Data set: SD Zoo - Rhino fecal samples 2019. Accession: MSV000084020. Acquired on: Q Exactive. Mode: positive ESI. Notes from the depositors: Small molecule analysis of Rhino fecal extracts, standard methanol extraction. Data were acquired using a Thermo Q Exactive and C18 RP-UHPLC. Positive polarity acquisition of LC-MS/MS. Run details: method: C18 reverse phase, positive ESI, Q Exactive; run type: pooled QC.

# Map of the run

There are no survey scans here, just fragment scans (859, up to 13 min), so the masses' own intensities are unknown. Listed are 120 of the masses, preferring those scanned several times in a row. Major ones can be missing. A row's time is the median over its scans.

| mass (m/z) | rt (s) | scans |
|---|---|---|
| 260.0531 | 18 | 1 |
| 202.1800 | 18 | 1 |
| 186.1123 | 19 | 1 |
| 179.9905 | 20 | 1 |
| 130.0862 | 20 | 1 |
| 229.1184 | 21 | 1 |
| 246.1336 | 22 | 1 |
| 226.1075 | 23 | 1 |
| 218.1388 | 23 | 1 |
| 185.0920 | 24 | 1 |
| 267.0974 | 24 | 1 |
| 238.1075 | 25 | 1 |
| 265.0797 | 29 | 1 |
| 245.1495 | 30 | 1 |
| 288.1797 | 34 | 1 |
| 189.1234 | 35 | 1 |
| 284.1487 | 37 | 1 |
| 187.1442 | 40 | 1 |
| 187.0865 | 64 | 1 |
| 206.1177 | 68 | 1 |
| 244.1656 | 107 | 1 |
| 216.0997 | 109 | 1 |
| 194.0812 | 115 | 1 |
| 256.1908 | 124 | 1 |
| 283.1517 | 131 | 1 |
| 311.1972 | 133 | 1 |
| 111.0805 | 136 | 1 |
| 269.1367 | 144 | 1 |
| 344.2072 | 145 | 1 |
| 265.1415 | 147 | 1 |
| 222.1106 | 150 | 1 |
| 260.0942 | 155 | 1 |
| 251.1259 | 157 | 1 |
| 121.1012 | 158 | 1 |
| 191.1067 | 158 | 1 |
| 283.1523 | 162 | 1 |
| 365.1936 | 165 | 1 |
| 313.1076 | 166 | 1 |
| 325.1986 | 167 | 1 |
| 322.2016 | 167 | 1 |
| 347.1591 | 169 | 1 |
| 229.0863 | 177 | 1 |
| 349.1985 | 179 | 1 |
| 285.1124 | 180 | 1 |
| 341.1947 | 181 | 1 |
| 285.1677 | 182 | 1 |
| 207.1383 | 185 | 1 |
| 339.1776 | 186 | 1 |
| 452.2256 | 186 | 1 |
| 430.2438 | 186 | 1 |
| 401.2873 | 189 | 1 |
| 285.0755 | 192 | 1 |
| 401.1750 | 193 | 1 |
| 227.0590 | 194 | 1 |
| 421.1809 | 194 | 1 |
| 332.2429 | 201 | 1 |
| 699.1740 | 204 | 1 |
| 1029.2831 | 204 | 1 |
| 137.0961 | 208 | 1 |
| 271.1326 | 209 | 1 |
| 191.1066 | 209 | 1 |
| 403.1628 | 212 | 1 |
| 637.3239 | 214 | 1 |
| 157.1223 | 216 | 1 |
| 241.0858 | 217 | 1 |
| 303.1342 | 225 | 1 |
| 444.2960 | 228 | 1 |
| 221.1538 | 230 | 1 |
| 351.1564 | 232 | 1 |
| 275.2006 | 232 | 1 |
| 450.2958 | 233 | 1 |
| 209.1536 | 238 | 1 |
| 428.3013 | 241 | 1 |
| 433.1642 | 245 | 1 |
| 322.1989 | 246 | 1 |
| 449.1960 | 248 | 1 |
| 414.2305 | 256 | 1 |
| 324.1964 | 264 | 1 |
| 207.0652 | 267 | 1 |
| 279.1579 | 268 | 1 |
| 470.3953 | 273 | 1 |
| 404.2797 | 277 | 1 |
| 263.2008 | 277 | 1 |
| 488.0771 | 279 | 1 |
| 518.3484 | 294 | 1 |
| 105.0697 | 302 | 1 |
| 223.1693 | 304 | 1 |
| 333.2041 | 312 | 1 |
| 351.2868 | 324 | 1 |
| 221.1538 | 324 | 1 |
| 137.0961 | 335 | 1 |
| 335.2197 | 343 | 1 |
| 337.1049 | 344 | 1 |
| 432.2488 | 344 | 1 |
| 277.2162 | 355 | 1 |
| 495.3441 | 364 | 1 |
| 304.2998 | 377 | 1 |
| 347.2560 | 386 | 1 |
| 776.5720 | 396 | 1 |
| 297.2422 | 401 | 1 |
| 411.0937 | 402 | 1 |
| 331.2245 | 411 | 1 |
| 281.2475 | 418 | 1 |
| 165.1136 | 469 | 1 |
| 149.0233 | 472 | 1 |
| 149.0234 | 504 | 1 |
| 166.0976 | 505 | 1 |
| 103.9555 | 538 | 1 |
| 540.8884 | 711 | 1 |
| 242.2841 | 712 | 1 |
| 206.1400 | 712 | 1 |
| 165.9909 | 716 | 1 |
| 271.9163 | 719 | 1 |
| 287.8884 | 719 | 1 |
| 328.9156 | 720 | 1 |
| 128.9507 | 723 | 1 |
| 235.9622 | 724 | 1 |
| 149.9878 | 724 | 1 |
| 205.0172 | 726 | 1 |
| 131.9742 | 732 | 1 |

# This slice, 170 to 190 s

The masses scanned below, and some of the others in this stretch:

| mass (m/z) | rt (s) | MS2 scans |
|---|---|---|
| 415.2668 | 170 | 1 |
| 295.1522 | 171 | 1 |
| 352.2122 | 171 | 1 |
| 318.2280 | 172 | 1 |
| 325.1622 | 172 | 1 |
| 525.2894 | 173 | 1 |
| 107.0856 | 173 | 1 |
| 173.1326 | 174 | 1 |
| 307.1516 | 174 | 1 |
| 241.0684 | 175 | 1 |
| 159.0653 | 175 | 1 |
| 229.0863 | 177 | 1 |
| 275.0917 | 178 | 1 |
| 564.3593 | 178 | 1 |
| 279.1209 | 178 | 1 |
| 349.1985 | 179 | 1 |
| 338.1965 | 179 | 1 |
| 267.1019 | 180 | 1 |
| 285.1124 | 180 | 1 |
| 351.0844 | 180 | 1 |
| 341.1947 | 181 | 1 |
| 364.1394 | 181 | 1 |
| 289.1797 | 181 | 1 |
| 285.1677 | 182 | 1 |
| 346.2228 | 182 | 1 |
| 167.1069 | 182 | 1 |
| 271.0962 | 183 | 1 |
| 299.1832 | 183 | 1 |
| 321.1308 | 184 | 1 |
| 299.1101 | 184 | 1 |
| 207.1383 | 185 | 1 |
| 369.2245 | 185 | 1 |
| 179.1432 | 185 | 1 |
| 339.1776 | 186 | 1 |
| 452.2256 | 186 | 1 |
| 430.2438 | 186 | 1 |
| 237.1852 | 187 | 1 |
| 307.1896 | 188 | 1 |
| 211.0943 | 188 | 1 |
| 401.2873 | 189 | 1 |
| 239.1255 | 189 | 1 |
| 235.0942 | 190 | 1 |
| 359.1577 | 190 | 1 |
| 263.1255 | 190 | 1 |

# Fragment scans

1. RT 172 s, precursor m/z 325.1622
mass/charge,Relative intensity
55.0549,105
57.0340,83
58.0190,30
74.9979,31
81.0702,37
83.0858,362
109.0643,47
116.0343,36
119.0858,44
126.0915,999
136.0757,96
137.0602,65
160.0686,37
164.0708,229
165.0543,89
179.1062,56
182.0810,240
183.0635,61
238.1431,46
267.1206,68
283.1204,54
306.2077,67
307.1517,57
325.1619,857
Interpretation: Tentative composition C15H26NaO6+.

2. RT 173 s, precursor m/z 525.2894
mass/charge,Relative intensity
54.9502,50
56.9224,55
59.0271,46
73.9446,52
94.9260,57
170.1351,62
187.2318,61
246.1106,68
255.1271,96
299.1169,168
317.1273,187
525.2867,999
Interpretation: Tentative composition C22H46NaO12+. This ion alone may not settle the call.

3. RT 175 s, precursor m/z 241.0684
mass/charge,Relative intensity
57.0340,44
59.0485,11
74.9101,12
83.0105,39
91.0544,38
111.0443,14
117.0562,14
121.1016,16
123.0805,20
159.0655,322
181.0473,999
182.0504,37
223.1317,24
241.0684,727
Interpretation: Likely triacetin, CC(=O)OCC(COC(C)=O)OC(C)=O (C9H14O6, [M+Na]+). Confidence 0.90. Likely class: Glycerolipids.
Ranked candidates for C9H14O6 [M+Na]+:
triacetin, CC(=O)OCC(COC(C)=O)OC(C)=O: 0.90
other: 0.10
Assigned peaks:
241.0684 precursor
181.0473 C7H10NaO4+ (loss of C2H4O2)
159.0655 C7H11O4+ (loss of C2H3NaO2)
57.0340 C3H5O+ (loss of C6H9NaO5)

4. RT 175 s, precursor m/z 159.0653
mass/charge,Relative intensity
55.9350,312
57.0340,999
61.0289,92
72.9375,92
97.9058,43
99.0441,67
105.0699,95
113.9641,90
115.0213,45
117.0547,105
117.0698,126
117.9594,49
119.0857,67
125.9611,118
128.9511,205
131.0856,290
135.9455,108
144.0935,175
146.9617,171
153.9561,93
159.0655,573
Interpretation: Ion formula C7H11O4+; adduct and structure open. Possibly formed in the source.

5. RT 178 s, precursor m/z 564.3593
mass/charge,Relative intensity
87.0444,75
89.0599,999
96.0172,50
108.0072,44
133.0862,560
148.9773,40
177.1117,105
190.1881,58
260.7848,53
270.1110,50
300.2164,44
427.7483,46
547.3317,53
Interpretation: [M+NH4]+ of C24H50O13: dodecaethylene glycol, OCCOCCOCCOCCOCCOCCOCCOCCOCCOCCOCCOCCO. Confidence 0.95. Likely class: Organooxygen compounds.
Ranked candidates for C24H50O13 [M+NH4]+:
dodecaethylene glycol, OCCOCCOCCOCCOCCOCCOCCOCCOCCOCCOCCOCCO: 0.95
other: 0.05
Assigned peaks:
547.3317 C24H51O13+ (loss of NH3)
300.2164 C16H30NO4+
177.1117 C8H17O4+ (*CCOCCOCCOCCO)
133.0862 C6H13O3+ (*CCOCCOCCO)
89.0599 C4H9O2+ (*CCOCCO)
87.0444 C4H7O2+

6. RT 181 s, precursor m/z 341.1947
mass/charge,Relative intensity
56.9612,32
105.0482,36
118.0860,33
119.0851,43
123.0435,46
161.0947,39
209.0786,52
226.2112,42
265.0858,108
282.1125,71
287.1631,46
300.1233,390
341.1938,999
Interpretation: Losses from the precursor: 3 H2O to 287.1631. Fragments with one fitting formula: 118.0860 C5H12NO2+. Formula: undetermined. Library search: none.

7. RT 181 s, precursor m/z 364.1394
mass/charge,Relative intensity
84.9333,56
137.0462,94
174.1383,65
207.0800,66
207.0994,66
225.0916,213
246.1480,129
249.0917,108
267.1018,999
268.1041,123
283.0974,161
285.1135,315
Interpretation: Likely formula C18H18O7 ([M+NH4]+, ion C18H22NO7+). A better scan would help confirm this. Confidence 0.88.
Ranked candidates for C18H18O7 [M+NH4]+:
Inumakilactone B, C=CC1OC(=O)C=C2C3(C)C4OC4C(O)C4(C)C(=O)OC(C43)C3OC213: 0.10
Icacenone, O=C1CC2C(CC3OC(=O)C4C3C23COC4(O)C(O)C3)c2occc21: 0.03
O=C(O)CCCC1=C(CCCC(=O)O)C(=O)c2c(O)cccc2C1=O: 0.03
other: 0.84
Assigned peaks:
283.0974 C17H15O4+
267.1018 C17H15O3+
249.0917 C17H13O2+
225.0916 C15H13O2+ (loss of C3H9NO5)
207.0800 C15H11O+

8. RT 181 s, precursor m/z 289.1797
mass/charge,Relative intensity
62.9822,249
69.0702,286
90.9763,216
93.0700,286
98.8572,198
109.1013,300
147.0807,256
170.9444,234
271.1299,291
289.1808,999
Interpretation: Tentative composition C18H25O3+.

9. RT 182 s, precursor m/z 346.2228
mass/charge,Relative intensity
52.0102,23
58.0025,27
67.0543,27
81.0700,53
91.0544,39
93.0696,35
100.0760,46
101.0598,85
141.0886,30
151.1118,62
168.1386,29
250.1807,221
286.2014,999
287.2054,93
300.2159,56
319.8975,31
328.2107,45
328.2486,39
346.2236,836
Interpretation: Likely formula C17H31NO6 ([M+H]+, ion C17H32NO6+). Confidence 0.74.
Assigned peaks:
346.2236 precursor
286.2014 C15H28NO4+ (loss of C2H4O2)
250.1807 C15H24NO2+
151.1118 C10H15O+ (loss of C7H17NO5)
101.0598 C5H9O2+
100.0760 C5H10NO+
81.0700 C6H9+

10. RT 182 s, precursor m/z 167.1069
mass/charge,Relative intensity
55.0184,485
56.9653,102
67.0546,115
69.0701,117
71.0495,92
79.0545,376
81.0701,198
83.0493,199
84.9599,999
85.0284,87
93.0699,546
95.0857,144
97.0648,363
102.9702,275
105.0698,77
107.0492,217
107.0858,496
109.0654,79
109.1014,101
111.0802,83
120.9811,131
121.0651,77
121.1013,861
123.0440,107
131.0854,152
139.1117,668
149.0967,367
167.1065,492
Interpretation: Ion formula C10H15O2+; adduct and structure open. Confidence 1.00.
Assigned peaks:
167.1065 precursor
149.0967 C10H13O+ (loss of H2O)
139.1117 C9H15O+ (loss of CO)
131.0854 C10H11+ (loss of 2 H2O)
123.0440 C7H7O2+ (loss of C3H8)
121.1013 C9H13+ (loss of CH2O2)
121.0651 C8H9O+ (loss of C2H6O)
111.0802 C7H11O+ (loss of C3H4O)
109.1014 C8H13+ (loss of C2H2O2)
109.0654 C7H9O+ (loss of C3H6O)
107.0858 C8H11+ (loss of C2H4O2)
107.0492 C7H7O+ (loss of C3H8O)
105.0698 C8H9+ (loss of C2H6O2)
97.0648 C6H9O+ (loss of C4H6O)
95.0857 C7H11+ (loss of C3H4O2)
93.0699 C7H9+ (loss of C3H6O2)
85.0284 C4H5O2+ (loss of C6H10)
83.0493 C5H7O+ (loss of C5H8O)
81.0701 C6H9+ (loss of C4H6O2)
79.0545 C6H7+ (loss of C4H8O2)
71.0495 C4H7O+ (loss of C6H8O)
69.0701 C5H9+ (loss of C5H6O2)
67.0546 C5H7+ (loss of C5H8O2)
55.0184 C3H3O+ (loss of C7H12O)

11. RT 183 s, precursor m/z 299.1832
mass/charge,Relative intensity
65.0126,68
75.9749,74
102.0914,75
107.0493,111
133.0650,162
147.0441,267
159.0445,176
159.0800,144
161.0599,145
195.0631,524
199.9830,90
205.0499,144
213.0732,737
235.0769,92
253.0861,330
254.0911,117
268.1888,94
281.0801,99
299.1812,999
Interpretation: Fragments with one fitting formula: 102.0914 C5H12NO+. Formula: undetermined. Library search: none.

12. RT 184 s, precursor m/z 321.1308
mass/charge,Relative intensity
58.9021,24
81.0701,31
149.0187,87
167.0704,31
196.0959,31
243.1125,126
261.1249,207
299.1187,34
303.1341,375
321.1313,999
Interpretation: Fragments with one fitting formula: 167.0704 C9H11O3+, 81.0701 C6H9+. Formula: undetermined. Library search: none.

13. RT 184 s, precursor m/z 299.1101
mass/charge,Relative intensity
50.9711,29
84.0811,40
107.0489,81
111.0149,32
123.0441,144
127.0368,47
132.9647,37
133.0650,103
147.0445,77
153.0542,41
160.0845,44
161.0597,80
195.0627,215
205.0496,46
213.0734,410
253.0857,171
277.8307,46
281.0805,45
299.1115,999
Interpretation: Tentative composition C12H20NaO7+. Confidence 0.78.
Assigned peaks:
299.1115 precursor
213.0734 C8H14NaO5+ (loss of C4H6O2)
195.0627 C8H12NaO4+ (loss of C4H8O3)
161.0597 C10H9O2+
153.0542 C8H9O3+
147.0445 C9H7O2+
133.0650 C9H9O+
127.0368 C4H8NaO3+ (loss of C8H12O4)
123.0441 C7H7O2+
107.0489 C7H7O+

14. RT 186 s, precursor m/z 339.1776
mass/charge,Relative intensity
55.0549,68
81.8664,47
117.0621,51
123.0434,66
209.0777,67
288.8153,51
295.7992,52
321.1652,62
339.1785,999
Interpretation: Tentative composition C16H28NaO6+. A better scan would help confirm this.

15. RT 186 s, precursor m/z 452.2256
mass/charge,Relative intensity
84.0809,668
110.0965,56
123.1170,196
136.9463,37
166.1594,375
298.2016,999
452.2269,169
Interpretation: Tentatively COC(=O)CCC(=O)OCCN1C(C)(C)CC(OC(=O)CCC(=O)OC)CC1(C)C (C21H35NO8, [M+Na]+). Confidence 0.52.
Ranked candidates for C21H35NO8 [M+Na]+:
COC(=O)CCC(=O)OCCN1C(C)(C)CC(OC(=O)CCC(=O)OC)CC1(C)C: 0.52
other: 0.48
Assigned peaks:
452.2269 precursor
298.2016 C16H28NO4+ (loss of C5H7NaO4)
166.1594 C11H20N+
123.1170 C9H15+
110.0965 C7H12N+
84.0809 C5H10N+

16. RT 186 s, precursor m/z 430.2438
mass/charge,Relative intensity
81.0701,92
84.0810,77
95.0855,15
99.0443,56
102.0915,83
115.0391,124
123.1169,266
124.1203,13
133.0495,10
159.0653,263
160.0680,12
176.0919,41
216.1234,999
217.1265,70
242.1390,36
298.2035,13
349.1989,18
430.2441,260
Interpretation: Appears at about the same time as scan 15, and the two masses fit one molecule, C21H35NO8, as [M+Na]+ there and [M+H]+ here. So this ion is probably C21H36NO8+.
Assigned peaks:
430.2441 precursor
216.1234 C10H18NO4+
176.0919 C7H14NO4+
159.0653 C7H11O4+
123.1169 C9H15+
115.0391 C5H7O3+
102.0915 C5H12NO+
99.0443 C5H7O2+
84.0810 C5H10N+
81.0701 C6H9+

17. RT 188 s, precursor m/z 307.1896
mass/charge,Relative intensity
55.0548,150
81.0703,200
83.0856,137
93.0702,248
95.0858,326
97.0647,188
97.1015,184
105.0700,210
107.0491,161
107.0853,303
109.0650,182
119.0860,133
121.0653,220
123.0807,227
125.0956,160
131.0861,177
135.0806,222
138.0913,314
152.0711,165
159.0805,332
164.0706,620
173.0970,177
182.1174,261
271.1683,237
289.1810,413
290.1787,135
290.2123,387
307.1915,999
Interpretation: Losses from the precursor: 2 H2O to 271.1683. Fragments with one fitting formula: 135.0806 C9H11O+, 131.0861 C10H11+, 123.0807 C8H11O+, 121.0653 C8H9O+, 119.0860 C9H11+, 109.0650 C7H9O+, 107.0853 C8H11+, 107.0491 C7H7O+, 105.0700 C8H9+, 97.1015 C7H13+, 97.0647 C6H9O+, 95.0858 C7H11+, 93.0702 C7H9+, 83.0856 C6H11+, 81.0703 C6H9+. Formula: undetermined. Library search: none.

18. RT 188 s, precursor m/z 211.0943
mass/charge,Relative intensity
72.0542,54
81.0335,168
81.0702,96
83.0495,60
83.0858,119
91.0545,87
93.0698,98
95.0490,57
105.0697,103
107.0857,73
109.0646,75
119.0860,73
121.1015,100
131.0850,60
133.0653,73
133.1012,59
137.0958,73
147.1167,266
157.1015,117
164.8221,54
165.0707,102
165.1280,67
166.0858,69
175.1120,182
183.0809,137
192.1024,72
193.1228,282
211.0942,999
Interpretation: Likely formula C9H16O4 ([M+Na]+, ion C9H16NaO4+).

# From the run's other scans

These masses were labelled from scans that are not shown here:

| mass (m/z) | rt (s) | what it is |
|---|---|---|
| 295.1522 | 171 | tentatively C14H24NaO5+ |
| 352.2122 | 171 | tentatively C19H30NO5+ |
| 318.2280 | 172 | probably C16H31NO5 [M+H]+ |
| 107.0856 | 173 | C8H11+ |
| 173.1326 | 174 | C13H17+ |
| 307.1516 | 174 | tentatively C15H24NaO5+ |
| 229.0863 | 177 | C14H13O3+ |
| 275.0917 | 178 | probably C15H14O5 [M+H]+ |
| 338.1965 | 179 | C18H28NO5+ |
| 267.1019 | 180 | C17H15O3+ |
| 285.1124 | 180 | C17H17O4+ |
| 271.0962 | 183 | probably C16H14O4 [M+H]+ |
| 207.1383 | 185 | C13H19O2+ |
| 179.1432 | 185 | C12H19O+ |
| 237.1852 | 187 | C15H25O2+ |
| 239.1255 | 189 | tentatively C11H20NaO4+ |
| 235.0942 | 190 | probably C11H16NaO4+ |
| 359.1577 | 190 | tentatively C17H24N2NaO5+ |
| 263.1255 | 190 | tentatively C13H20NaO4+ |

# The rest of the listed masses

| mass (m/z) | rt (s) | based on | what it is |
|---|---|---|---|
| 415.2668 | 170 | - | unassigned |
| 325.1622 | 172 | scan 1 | tentatively C15H26NaO6+ |
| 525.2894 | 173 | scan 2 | tentatively C22H46NaO12+ |
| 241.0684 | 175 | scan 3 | likely triacetin, C9H14O6 [M+Na]+ |
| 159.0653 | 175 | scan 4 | probably C7H11O4+ |
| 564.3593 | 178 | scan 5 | dodecaethylene glycol, C24H50O13 [M+NH4]+, usually a lab contaminant |
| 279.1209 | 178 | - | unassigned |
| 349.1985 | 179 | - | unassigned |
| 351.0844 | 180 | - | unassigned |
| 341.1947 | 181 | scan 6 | unassigned |
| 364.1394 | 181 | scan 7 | probably C18H18O7 [M+NH4]+ |
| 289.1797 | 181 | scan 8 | tentatively C18H25O3+ |
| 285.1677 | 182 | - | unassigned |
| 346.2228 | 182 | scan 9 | probably C17H31NO6 [M+H]+ |
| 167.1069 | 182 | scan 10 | C10H15O2+ |
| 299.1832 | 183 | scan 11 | unassigned |
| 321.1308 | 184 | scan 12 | unassigned |
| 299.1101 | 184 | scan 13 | tentatively C12H20NaO7+ |
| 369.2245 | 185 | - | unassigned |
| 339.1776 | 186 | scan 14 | tentatively C16H28NaO6+ |
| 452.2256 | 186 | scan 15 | tentatively COC(=O)CCC(=O)OCCN1C(C)(C)CC(OC(=O)CCC(=O)OC)CC1(C)C, C21H35NO8 [M+Na]+, usually a lab contaminant |
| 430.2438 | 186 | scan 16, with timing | probably [M+H]+ of the molecule that gives 452.2256 (C21H35NO8), usually a lab contaminant |
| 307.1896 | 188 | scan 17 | unassigned |
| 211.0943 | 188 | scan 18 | probably C9H16O4 [M+Na]+ |
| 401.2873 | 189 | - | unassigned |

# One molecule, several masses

- At 186 s, 2 masses probably come from one molecule, tentatively COC(=O)CCC(=O)OCCN1C(C)(C)CC(OC(=O)CCC(=O)OC)CC1(C)C (C21H35NO8), usually a lab contaminant: 452.2256 [M+Na]+ and 430.2438 [M+H]+.